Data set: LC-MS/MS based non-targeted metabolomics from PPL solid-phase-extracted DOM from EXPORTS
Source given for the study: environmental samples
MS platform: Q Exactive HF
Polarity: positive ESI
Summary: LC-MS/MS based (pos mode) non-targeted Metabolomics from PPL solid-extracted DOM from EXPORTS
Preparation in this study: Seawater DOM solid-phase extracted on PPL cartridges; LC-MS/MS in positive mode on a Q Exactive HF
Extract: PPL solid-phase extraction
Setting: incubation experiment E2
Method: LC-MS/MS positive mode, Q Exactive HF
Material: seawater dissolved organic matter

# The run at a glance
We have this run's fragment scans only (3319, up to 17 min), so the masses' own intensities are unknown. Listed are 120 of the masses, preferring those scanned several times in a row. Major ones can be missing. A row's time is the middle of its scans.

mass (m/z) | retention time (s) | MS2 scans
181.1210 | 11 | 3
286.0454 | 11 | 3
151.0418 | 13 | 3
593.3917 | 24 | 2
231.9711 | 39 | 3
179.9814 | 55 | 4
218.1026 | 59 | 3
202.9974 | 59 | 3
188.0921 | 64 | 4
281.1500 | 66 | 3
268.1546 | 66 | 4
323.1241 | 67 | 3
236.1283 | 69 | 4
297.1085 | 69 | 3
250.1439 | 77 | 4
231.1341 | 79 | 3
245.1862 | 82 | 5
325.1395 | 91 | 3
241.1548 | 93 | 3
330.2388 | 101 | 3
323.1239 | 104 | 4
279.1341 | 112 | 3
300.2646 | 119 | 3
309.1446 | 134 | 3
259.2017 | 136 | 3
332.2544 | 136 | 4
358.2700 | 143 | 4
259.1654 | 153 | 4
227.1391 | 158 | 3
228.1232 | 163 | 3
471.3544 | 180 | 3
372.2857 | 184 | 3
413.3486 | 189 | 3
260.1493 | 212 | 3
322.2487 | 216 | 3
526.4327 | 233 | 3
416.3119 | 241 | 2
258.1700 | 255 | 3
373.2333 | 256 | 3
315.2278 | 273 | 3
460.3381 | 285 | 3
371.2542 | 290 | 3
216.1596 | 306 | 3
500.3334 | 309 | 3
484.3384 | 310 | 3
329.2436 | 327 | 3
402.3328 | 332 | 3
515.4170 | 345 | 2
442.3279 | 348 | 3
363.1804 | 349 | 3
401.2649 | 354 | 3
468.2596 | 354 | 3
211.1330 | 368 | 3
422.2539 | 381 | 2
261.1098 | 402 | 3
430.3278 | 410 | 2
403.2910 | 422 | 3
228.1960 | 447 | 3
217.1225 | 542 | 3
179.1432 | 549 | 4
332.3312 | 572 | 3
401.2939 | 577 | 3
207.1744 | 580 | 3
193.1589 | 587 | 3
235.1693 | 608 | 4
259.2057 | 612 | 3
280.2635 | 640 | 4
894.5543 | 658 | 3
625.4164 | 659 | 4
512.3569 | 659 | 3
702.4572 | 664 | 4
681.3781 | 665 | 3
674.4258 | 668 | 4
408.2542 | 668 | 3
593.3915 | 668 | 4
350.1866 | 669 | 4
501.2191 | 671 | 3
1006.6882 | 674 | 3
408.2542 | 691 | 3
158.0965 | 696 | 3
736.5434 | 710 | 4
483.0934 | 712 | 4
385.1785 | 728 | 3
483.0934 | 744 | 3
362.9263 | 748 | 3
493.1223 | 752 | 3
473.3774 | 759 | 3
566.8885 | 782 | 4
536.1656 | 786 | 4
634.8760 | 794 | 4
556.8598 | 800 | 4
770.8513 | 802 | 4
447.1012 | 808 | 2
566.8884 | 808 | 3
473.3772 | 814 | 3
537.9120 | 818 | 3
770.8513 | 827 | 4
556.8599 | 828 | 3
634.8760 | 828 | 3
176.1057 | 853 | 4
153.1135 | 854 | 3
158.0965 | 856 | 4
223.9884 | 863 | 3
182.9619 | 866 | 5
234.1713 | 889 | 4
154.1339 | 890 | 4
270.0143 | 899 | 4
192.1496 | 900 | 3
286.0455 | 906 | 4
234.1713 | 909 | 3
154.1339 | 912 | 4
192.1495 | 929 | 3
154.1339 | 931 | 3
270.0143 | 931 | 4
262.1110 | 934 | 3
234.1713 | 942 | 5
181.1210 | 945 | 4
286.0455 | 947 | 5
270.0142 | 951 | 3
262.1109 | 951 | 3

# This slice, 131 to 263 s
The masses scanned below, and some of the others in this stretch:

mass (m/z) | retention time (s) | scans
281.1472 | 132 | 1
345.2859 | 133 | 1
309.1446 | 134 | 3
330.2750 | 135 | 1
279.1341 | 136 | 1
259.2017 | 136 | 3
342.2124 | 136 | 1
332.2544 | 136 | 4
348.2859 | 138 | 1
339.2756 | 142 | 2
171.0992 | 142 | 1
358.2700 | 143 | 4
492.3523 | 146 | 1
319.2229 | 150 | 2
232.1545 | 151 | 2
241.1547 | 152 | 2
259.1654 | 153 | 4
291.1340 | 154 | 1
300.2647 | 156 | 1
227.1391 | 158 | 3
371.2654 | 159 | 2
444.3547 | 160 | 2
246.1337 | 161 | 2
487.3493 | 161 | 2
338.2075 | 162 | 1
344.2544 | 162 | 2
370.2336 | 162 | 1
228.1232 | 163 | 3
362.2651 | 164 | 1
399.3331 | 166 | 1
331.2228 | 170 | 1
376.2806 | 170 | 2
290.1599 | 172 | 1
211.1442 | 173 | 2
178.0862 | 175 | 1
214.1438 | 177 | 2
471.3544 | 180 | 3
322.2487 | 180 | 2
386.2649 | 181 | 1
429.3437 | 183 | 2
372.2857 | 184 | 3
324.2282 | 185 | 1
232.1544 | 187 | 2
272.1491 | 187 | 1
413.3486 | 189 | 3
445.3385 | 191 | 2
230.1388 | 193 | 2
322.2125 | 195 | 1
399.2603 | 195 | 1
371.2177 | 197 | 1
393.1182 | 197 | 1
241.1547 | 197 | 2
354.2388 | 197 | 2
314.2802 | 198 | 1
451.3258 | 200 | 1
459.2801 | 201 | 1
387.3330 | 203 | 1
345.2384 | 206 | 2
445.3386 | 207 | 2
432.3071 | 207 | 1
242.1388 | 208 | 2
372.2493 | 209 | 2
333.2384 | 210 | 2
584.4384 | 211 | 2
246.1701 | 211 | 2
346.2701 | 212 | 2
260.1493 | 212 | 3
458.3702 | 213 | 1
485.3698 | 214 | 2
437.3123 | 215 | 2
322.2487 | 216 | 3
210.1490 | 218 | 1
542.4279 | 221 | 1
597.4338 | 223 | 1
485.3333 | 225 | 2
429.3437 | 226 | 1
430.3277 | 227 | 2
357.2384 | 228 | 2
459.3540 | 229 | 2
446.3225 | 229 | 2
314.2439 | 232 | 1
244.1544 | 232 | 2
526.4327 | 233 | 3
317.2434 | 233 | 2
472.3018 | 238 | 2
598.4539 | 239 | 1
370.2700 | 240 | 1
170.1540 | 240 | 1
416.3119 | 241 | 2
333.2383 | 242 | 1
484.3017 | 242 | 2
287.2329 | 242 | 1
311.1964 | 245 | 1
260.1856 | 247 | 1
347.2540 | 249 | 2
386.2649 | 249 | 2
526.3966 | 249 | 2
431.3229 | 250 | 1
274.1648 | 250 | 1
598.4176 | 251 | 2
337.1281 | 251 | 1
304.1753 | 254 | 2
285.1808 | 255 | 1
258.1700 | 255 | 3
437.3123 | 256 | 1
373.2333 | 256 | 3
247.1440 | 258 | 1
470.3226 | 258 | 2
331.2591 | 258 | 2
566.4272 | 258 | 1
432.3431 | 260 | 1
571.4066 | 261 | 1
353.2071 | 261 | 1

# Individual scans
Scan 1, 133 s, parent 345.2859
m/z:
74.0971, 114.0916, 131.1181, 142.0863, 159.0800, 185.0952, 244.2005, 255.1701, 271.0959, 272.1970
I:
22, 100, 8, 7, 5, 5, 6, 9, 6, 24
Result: Fragments with one fitting formula: 142.0863 C7H12NO2+, 131.1181 C6H15N2O+, 114.0916 C6H12NO+, 74.0971 C4H12N+. Ranked ion formulas (unconfirmed): C17H37N4O3+ 0.24. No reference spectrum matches.

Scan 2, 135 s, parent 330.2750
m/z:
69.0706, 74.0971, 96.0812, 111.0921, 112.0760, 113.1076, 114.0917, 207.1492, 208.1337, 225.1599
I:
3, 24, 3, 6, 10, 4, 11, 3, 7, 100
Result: Best ion formula, uncertain: C17H36N3O3+. Another ion of the same compound would help confirm this. Some main peaks are unassigned, so the spectrum may be mixed.

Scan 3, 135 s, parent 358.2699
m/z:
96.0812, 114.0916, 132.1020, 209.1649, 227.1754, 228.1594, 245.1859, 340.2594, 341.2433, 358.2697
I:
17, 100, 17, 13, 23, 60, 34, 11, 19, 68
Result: Mass differences fit NH3 to 341.2433, H2O to 340.2594. Assigned product ions: 228.1594 C12H22NO3+, 114.0916 C6H12NO+. [M+H]+ of C18H35N3O4, probably 6-[6-(6-aminohexanoylamino)hexanoylamino]hexanoic acid, NCCCCCC(=O)NCCCCCC(=O)NCCCCCC(=O)O. (p = 0.71).
Structure candidates for C18H35N3O4 [M+H]+, most likely first: 6-[6-(6-aminohexanoylamino)hexanoylamino]hexanoic acid, NCCCCCC(=O)NCCCCCC(=O)NCCCCCC(=O)O, p=71% | none of these, p=29%

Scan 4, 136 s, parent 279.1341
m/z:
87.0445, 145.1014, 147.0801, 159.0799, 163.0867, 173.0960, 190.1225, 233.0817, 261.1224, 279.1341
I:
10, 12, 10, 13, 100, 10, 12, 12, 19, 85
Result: Peaks explained: 190.1225 C12H16NO+, 163.0867 C9H11N2O+, 159.0799 C11H11O+. Best ion formula, uncertain: C14H19N2O4+. (p = 0.76)

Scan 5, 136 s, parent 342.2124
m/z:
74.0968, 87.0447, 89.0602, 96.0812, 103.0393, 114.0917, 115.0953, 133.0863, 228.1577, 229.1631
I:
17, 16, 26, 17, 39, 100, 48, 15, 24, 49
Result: Assigned ions: 114.0917 C6H12NO+, 103.0393 C4H7O3+, 89.0602 C4H9O2+. Best ion formula, uncertain: C14H32NO8+. (p = 0.56)

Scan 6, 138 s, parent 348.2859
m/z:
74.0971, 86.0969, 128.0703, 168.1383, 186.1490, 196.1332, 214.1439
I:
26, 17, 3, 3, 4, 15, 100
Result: Fragments with one fitting formula: 86.0969 C5H12N+, 74.0971 C4H12N+. Formula: undetermined. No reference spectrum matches.

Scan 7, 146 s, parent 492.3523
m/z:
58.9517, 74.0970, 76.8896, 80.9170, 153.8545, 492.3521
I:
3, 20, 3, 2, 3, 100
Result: Ion C24H47N5NaO4+, likely [M+Na]+ of C24H47N5O4; structure open. Another ion of the same compound would help confirm this. (p = 0.77)

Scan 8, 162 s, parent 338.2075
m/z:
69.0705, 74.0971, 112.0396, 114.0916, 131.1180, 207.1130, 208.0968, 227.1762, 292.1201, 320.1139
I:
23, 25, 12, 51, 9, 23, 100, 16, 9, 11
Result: Ion C17H28N3O4+, likely [M+H]+ of C17H27N3O4; structure open. (p = 0.95)

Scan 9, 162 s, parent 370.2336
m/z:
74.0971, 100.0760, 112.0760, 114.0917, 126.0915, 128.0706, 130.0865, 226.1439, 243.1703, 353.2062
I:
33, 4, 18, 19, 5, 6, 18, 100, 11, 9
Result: Fragments: 226.1439 C12H20NO3+, 130.0865 C6H12NO2+, 114.0917 C6H12NO+, 74.0971 C4H12N+. The ion is C18H32N3O5+. (p = 0.97)

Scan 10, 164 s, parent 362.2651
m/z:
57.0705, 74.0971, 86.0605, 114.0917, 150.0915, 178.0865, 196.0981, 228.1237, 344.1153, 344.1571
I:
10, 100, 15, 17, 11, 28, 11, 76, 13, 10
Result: The ion is C17H36N3O5+. Another ion of the same compound would help confirm this. (p = 0.95)

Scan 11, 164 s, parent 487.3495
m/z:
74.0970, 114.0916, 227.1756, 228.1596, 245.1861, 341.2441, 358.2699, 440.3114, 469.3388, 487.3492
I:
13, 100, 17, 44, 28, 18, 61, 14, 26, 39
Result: Assigned product ions: 245.1861 C12H25N2O3+, 228.1596 C12H22NO3+, 114.0916 C6H12NO+. Ion C24H47N4O6+, likely [M+H]+ of C24H46N4O6; structure open. (p = 0.90)

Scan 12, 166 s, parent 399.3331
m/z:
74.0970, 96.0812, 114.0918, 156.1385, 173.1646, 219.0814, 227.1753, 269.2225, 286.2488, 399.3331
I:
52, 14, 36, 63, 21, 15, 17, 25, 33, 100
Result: Fragment formulas: 156.1385 C9H18NO+, 114.0918 C6H12NO+, 74.0970 C4H12N+. Ion C21H43N4O3+, likely [M+H]+ of C21H42N4O3; structure open. (p = 0.97)

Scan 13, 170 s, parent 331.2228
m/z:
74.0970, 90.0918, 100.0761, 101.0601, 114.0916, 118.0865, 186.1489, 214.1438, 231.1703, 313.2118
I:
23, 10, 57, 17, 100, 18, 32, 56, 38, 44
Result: Assigned ions: 231.1703 C11H23N2O3+, 214.1438 C11H20NO3+, 186.1489 C10H20NO2+, 114.0916 C6H12NO+, 100.0761 C5H10NO+, 74.0970 C4H12N+. Ion C16H31N2O5+, likely [M+H]+ of C16H30N2O5; structure open. (p = 0.96)

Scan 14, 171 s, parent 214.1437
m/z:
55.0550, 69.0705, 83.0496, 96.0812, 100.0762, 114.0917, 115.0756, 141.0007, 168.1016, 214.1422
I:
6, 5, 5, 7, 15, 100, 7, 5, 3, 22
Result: Peaks explained: 114.0917 C6H12NO+, 96.0812 C6H10N+, 83.0496 C5H7O+, 69.0705 C5H9+, 55.0550 C4H7+. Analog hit: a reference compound | CCCCCCC(=O)NCCCCCC(=O)O | [M+H]+ | delta -30.0470 | -C2H6. So [M+H]+ of C11H19NO3. Treat the relationship as a lead only.

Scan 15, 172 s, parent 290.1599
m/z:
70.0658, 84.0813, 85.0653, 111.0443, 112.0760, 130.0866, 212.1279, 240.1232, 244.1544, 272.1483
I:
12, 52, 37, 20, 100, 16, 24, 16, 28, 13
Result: Peaks explained: 112.0760 C6H10NO+, 85.0653 C5H9O+, 84.0813 C5H10N+. Ion C13H24NO6+, likely [M+H]+ of C13H23NO6; structure open. (p = 0.96)

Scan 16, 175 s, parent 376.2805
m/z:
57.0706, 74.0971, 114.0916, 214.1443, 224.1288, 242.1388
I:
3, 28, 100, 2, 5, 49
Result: The ion is C18H38N3O5+. Another ion of the same compound would help confirm this. (p = 0.94)

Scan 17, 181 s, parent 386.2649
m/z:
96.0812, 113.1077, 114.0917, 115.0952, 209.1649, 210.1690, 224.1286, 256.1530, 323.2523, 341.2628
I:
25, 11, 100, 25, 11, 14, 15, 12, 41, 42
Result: Assigned product ions: 224.1286 C12H18NO3+, 209.1649 C12H21N2O+, 114.0917 C6H12NO+, 96.0812 C6H10N+. Ion C19H36N3O5+, likely [M+H]+ of C19H35N3O5; structure open. (p = 0.81)

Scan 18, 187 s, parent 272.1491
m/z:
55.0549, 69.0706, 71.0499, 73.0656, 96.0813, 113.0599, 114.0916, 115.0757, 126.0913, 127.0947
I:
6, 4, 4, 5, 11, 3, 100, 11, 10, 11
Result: Fragments: 126.0913 C7H12NO+, 115.0757 C6H11O2+, 114.0916 C6H12NO+, 96.0813 C6H10N+. Best ion formula, uncertain: C13H22NO5+. (p = 0.69)

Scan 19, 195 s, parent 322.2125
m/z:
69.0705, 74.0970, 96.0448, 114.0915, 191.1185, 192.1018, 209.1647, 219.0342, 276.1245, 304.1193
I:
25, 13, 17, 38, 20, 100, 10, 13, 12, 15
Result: Peaks explained: 192.1018 C11H14NO2+, 114.0915 C6H12NO+, 69.0705 C5H9+. The ion is C17H28N3O3+. (p = 0.98)

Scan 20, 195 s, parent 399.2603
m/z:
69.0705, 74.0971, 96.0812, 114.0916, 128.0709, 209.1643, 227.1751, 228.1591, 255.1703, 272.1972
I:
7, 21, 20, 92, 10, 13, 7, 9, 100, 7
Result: Assigned ions: 255.1703 C13H23N2O3+, 114.0916 C6H12NO+. The ion is C19H35N4O5+. (p = 0.93)

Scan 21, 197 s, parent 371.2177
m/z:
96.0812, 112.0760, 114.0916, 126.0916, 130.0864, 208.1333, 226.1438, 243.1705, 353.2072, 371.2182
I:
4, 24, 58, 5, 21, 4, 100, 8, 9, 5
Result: Fragment formulas: 226.1438 C12H20NO3+, 130.0864 C6H12NO2+, 114.0916 C6H12NO+, 112.0760 C6H10NO+. The ion is C18H31N2O6+. (p = 0.99)

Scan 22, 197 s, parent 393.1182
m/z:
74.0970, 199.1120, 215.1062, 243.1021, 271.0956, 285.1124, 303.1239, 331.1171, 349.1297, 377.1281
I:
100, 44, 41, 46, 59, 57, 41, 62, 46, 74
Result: Mass differences fit CO2 to 349.1297. Fragment formulas: 349.1297 C18H21O7+, 303.1239 C17H19O5+, 285.1124 C17H17O4+, 243.1021 C15H15O3+, 199.1120 C14H15O+. Best ion formula, uncertain: C19H21O9+.

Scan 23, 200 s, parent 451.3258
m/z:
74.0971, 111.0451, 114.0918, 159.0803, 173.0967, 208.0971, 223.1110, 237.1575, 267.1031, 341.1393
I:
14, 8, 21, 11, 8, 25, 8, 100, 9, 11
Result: Fragments with one fitting formula: 114.0918 C6H12NO+, 74.0971 C4H12N+. Formula: undetermined. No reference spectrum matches.

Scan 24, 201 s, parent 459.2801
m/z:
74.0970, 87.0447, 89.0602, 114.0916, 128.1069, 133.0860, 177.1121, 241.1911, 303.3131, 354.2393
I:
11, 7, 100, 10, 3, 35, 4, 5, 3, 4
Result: Peaks explained: 133.0860 C6H13O3+, 89.0602 C4H9O2+, 87.0447 C4H7O2+. [M+H]+ of C20H42O11, probably decaethylene glycol, OCCOCCOCCOCCOCCOCCOCCOCCOCCOCCO. (p = 0.88). Likely class: Organooxygen compounds.
Structure candidates for C20H42O11 [M+H]+, most likely first: decaethylene glycol, OCCOCCOCCOCCOCCOCCOCCOCCOCCOCCO, p=88% | none of these, p=12%

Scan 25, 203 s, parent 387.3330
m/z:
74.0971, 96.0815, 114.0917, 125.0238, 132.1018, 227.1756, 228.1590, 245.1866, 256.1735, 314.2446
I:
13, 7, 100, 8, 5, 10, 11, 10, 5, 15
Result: Fragments with one fitting formula: 132.1018 C6H14NO2+, 125.0238 C6H5O3+, 114.0917 C6H12NO+, 96.0815 C6H10N+, 74.0971 C4H12N+. Ranked ion formulas (unconfirmed): C20H43N4O3+ 0.38. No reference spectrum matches.

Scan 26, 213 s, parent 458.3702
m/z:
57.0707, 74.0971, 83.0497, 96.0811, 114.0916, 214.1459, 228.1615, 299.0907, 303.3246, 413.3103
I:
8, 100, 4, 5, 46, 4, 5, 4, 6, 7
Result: Fragments with one fitting formula: 114.0916 C6H12NO+, 74.0971 C4H12N+. Formula: undetermined. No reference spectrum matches.

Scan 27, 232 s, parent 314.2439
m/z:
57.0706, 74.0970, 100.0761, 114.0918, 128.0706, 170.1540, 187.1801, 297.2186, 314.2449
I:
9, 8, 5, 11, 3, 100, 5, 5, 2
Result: Assigned product ions: 297.2186 C16H29N2O3+, 170.1540 C10H20NO+, 114.0918 C6H12NO+, 100.0761 C5H10NO+, 74.0970 C4H12N+, 57.0706 C4H9+. The ion is C16H32N3O3+. (p = 0.93)

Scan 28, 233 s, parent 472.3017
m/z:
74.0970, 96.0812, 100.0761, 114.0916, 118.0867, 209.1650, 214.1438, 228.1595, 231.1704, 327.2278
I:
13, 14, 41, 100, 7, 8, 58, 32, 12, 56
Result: Peaks explained: 228.1595 C12H22NO3+, 214.1438 C11H20NO3+, 114.0916 C6H12NO+, 100.0761 C5H10NO+. Ion C23H42N3O7+, likely [M+H]+ of C23H41N3O7; structure open. (p = 0.90)

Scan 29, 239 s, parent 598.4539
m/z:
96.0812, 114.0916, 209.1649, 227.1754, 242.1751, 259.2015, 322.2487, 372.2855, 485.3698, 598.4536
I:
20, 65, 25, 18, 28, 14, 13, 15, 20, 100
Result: Fragment formulas: 242.1751 C13H24NO3+, 209.1649 C12H21N2O+, 114.0916 C6H12NO+. Ion C31H60N5O6+, likely [M+H]+ of C31H59N5O6; structure open. (p = 0.99).
Structure candidates for C31H59N5O6 [M+H]+, most likely first: COC(=O)CCCCCNC(=O)CCCCCNC(=O)CCCCCNC(=O)CCCCCNC(=O)CCCCCN (in silico), p=18% | none of these, p=82%

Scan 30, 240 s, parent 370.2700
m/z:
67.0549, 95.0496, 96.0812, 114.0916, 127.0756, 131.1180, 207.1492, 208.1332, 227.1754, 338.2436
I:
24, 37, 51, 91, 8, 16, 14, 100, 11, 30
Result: Fragment formulas: 208.1332 C12H18NO2+, 131.1180 C6H15N2O+, 114.0916 C6H12NO+, 96.0812 C6H10N+, 95.0496 C6H7O+, 67.0549 C5H7+. Ion C19H36N3O4+, likely [M+H]+ of C19H35N3O4; structure open. (p = 0.93)

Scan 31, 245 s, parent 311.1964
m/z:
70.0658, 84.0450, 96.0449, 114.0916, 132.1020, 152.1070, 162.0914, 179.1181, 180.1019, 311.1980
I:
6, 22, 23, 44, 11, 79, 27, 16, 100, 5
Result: The ion is C16H27N2O4+. (p = 0.91)

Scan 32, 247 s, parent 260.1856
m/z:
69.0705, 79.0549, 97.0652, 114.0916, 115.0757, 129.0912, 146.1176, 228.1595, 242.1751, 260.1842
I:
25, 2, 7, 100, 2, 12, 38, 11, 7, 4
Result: Assigned product ions: 146.1176 C7H16NO2+, 129.0912 C7H13O2+, 114.0916 C6H12NO+, 69.0705 C5H9+. The ion is C13H26NO4+. (p = 1.00) Likely class: Fatty Acyls.

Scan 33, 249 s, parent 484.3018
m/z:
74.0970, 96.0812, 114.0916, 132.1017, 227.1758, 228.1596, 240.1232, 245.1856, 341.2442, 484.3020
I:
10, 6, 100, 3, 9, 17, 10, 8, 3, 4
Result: Assigned product ions: 228.1596 C12H22NO3+, 114.0916 C6H12NO+. Ion C24H42N3O7+, likely [M+H]+ of C24H41N3O7; structure open. (p = 0.70)

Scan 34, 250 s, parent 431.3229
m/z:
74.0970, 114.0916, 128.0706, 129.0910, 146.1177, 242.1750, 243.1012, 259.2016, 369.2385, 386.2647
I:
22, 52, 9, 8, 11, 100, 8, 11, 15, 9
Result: The ion is C21H43N4O5+. Another ion of the same compound would help confirm this. (p = 0.92)

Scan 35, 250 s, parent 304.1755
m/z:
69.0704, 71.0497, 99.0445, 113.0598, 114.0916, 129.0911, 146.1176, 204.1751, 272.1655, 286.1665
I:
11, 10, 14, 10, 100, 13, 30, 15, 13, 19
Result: Assigned ions: 146.1176 C7H16NO2+, 114.0916 C6H12NO+. Ion C14H26NO6+, likely [M+H]+ of C14H25NO6; structure open. (p = 0.97) Likely class: Fatty Acyls.

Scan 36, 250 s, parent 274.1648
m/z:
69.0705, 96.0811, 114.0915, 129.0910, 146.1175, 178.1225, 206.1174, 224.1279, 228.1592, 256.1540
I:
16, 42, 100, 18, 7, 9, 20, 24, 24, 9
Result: Mass differences fit CH2O2 to 228.1592. Assigned ions: 228.1592 C12H22NO3+, 224.1279 C12H18NO3+, 206.1174 C12H16NO2+, 129.0910 C7H13O2+, 114.0915 C6H12NO+, 96.0811 C6H10N+. Tentatively 6-[(6-methoxy-6-oxohexyl)amino]-6-oxohexanoic acid, COC(=O)CCCCCNC(=O)CCCCC(=O)O or a related isomer (C13H23NO5, [M+H]+). (p = 0.51). Likely class: Fatty Acyls.
Structure candidates for C13H23NO5 [M+H]+, most likely first: 6-[(6-methoxy-6-oxohexyl)amino]-6-oxohexanoic acid, COC(=O)CCCCCNC(=O)CCCCC(=O)O, p=34% | O=C(O)CCCCCNC(=O)CCCCCC(=O)O (in silico), p=4% | none of these, p=62%

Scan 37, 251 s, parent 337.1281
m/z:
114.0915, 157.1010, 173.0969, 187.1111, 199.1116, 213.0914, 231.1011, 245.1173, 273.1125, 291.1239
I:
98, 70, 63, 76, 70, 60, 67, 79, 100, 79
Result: Mass differences fit CH2O2 to 291.1239, CH2O2 + H2O to 273.1125. Assigned ions: 291.1239 C16H19O5+, 273.1125 C16H17O4+, 245.1173 C15H17O3+. Ion C17H21O7+, likely [M+H]+ of C17H20O7; structure open. (p = 0.85)

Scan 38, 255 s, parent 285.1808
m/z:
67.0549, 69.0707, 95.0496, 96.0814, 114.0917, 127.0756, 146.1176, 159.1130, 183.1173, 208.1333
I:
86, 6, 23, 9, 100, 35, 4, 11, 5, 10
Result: Assigned ions: 114.0917 C6H12NO+, 67.0549 C5H7+. Ion C14H25N2O4+, likely [M+H]+ of C14H24N2O4; structure open. (p = 0.74)

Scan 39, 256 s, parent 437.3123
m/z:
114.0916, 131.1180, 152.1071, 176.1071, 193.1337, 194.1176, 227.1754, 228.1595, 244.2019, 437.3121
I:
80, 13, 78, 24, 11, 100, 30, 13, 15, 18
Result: Fragments: 227.1754 C12H23N2O2+, 194.1176 C11H16NO2+, 152.1071 C9H14NO+, 114.0916 C6H12NO+. Ion C23H41N4O4+, likely [M+H]+ of C23H40N4O4; structure open. (p = 0.75)

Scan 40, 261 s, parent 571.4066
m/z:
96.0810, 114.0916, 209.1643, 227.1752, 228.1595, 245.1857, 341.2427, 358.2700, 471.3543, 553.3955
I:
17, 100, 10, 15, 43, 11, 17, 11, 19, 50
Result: Ion C29H55N4O7+, likely [M+H]+ of C29H54N4O7; structure open. (p = 0.95).
Structure candidates for C29H54N4O7 [M+H]+, most likely first: CC(C)(C)OC(=O)NCCCCCC(=O)NCCCCCC(=O)NCCCCCC(=O)NCCCCCC(=O)O, p=43% | none of these, p=57%

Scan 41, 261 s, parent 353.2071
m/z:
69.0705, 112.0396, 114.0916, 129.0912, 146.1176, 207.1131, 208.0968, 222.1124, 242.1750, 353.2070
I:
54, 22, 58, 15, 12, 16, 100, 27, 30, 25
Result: Assigned ions: 242.1750 C13H24NO3+, 208.0968 C11H14NO3+, 114.0916 C6H12NO+, 69.0705 C5H9+. Ion C18H29N2O5+, likely [M+H]+ of C18H28N2O5; structure open. (p = 0.94)

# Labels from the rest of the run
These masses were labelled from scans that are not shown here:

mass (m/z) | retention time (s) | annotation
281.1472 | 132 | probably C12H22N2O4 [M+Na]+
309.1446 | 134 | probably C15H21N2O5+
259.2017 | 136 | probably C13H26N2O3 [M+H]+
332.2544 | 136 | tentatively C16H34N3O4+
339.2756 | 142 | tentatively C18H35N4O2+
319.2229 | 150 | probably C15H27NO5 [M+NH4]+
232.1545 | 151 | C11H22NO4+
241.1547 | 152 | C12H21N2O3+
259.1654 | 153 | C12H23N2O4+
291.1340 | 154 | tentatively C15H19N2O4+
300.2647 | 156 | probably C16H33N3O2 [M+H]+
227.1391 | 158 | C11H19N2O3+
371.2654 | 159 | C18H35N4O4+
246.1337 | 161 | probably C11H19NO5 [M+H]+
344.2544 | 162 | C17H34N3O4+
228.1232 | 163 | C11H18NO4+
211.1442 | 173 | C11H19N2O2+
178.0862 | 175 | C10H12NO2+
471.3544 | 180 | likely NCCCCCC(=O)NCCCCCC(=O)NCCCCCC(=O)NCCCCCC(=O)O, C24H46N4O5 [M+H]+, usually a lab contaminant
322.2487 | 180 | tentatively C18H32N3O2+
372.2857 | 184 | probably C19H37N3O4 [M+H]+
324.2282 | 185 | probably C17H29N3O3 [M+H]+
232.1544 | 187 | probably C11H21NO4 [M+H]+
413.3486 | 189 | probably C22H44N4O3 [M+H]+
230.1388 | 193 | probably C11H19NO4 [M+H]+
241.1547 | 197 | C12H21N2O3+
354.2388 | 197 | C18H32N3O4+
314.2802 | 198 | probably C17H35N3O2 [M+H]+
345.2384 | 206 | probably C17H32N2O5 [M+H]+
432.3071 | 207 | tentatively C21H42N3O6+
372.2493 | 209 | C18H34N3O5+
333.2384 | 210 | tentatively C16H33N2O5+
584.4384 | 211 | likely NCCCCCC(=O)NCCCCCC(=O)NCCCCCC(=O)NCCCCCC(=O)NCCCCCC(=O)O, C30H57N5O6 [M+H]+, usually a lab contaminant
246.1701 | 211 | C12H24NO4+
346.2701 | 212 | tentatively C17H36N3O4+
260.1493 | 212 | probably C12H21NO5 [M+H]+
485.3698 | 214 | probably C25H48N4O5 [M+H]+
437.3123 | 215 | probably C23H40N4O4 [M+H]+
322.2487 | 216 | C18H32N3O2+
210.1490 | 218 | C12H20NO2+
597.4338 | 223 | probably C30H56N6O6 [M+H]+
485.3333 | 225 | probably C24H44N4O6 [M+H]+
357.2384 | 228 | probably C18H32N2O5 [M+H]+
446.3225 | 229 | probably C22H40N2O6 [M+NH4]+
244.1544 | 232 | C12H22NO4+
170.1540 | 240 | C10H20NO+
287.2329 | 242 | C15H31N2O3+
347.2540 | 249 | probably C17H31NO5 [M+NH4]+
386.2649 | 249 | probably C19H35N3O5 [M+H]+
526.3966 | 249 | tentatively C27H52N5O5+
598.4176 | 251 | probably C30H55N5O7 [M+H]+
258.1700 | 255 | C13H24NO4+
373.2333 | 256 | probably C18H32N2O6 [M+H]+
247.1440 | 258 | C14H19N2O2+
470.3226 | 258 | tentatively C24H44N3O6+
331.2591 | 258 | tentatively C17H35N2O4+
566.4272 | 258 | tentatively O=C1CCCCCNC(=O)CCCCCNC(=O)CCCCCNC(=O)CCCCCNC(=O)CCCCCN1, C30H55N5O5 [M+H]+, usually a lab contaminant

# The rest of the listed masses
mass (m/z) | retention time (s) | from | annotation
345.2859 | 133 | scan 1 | not assigned
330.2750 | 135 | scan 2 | tentatively C17H36N3O3+ (the spectrum may be mixed)
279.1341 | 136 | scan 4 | tentatively C14H19N2O4+
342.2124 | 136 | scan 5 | tentatively C14H32NO8+
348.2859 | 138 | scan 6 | not assigned
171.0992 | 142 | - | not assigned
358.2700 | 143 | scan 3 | likely 6-[6-(6-aminohexanoylamino)hexanoylamino]hexanoic acid, C18H35N3O4 [M+H]+, usually a lab contaminant
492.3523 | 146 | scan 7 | probably C24H47N5O4 [M+Na]+
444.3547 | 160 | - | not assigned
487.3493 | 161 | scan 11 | probably C24H46N4O6 [M+H]+
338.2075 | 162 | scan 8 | probably C17H27N3O4 [M+H]+
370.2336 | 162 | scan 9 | C18H32N3O5+
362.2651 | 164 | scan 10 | probably C17H36N3O5+
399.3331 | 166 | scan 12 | probably C21H42N4O3 [M+H]+
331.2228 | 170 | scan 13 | probably C16H30N2O5 [M+H]+
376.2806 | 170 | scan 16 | probably C18H38N3O5+
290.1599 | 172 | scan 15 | probably C13H23NO6 [M+H]+
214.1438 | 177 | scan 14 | probably C11H19NO3 [M+H]+
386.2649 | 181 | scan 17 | probably C19H35N3O5 [M+H]+
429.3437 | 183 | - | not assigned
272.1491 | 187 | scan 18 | tentatively C13H22NO5+
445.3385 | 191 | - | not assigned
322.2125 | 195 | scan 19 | C17H28N3O3+
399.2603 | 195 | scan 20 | C19H35N4O5+
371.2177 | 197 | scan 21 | C18H31N2O6+
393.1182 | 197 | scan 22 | tentatively C19H21O9+
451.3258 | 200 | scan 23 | not assigned
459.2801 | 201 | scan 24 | likely decaethylene glycol, C20H42O11 [M+H]+, usually a lab contaminant
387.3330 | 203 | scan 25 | not assigned
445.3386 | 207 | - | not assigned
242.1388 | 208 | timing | probably [M+H-H2O]+ of the molecule that gives 260.1493 (C12H21NO5)
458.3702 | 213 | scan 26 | not assigned
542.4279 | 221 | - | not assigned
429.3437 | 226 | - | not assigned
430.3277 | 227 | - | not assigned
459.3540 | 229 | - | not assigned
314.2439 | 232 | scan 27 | C16H32N3O3+
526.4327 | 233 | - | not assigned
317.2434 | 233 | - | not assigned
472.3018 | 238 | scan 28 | probably C23H41N3O7 [M+H]+
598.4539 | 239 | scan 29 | probably C31H59N5O6 [M+H]+
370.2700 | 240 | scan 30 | probably C19H35N3O4 [M+H]+
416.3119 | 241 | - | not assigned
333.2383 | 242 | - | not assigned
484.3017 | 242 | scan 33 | probably C24H41N3O7 [M+H]+
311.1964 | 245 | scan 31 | C16H27N2O4+
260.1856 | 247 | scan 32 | C13H26NO4+
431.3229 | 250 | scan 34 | probably C21H43N4O5+
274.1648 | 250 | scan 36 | tentatively 6-[(6-methoxy-6-oxohexyl)amino]-6-oxohexanoic acid or an isomer, C13H23NO5 [M+H]+, usually a lab contaminant
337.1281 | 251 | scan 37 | probably C17H20O7 [M+H]+
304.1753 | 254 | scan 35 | probably C14H25NO6 [M+H]+
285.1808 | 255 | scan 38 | probably C14H24N2O4 [M+H]+
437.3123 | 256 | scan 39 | probably C23H40N4O4 [M+H]+
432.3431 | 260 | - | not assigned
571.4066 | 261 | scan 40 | probably C29H54N4O7 [M+H]+
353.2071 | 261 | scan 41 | probably C18H28N2O5 [M+H]+

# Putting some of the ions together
- At 212 s, 2 masses probably come from one molecule, C12H21NO5: 260.1493 [M+H]+ and 242.1388 [M+H-H2O]+.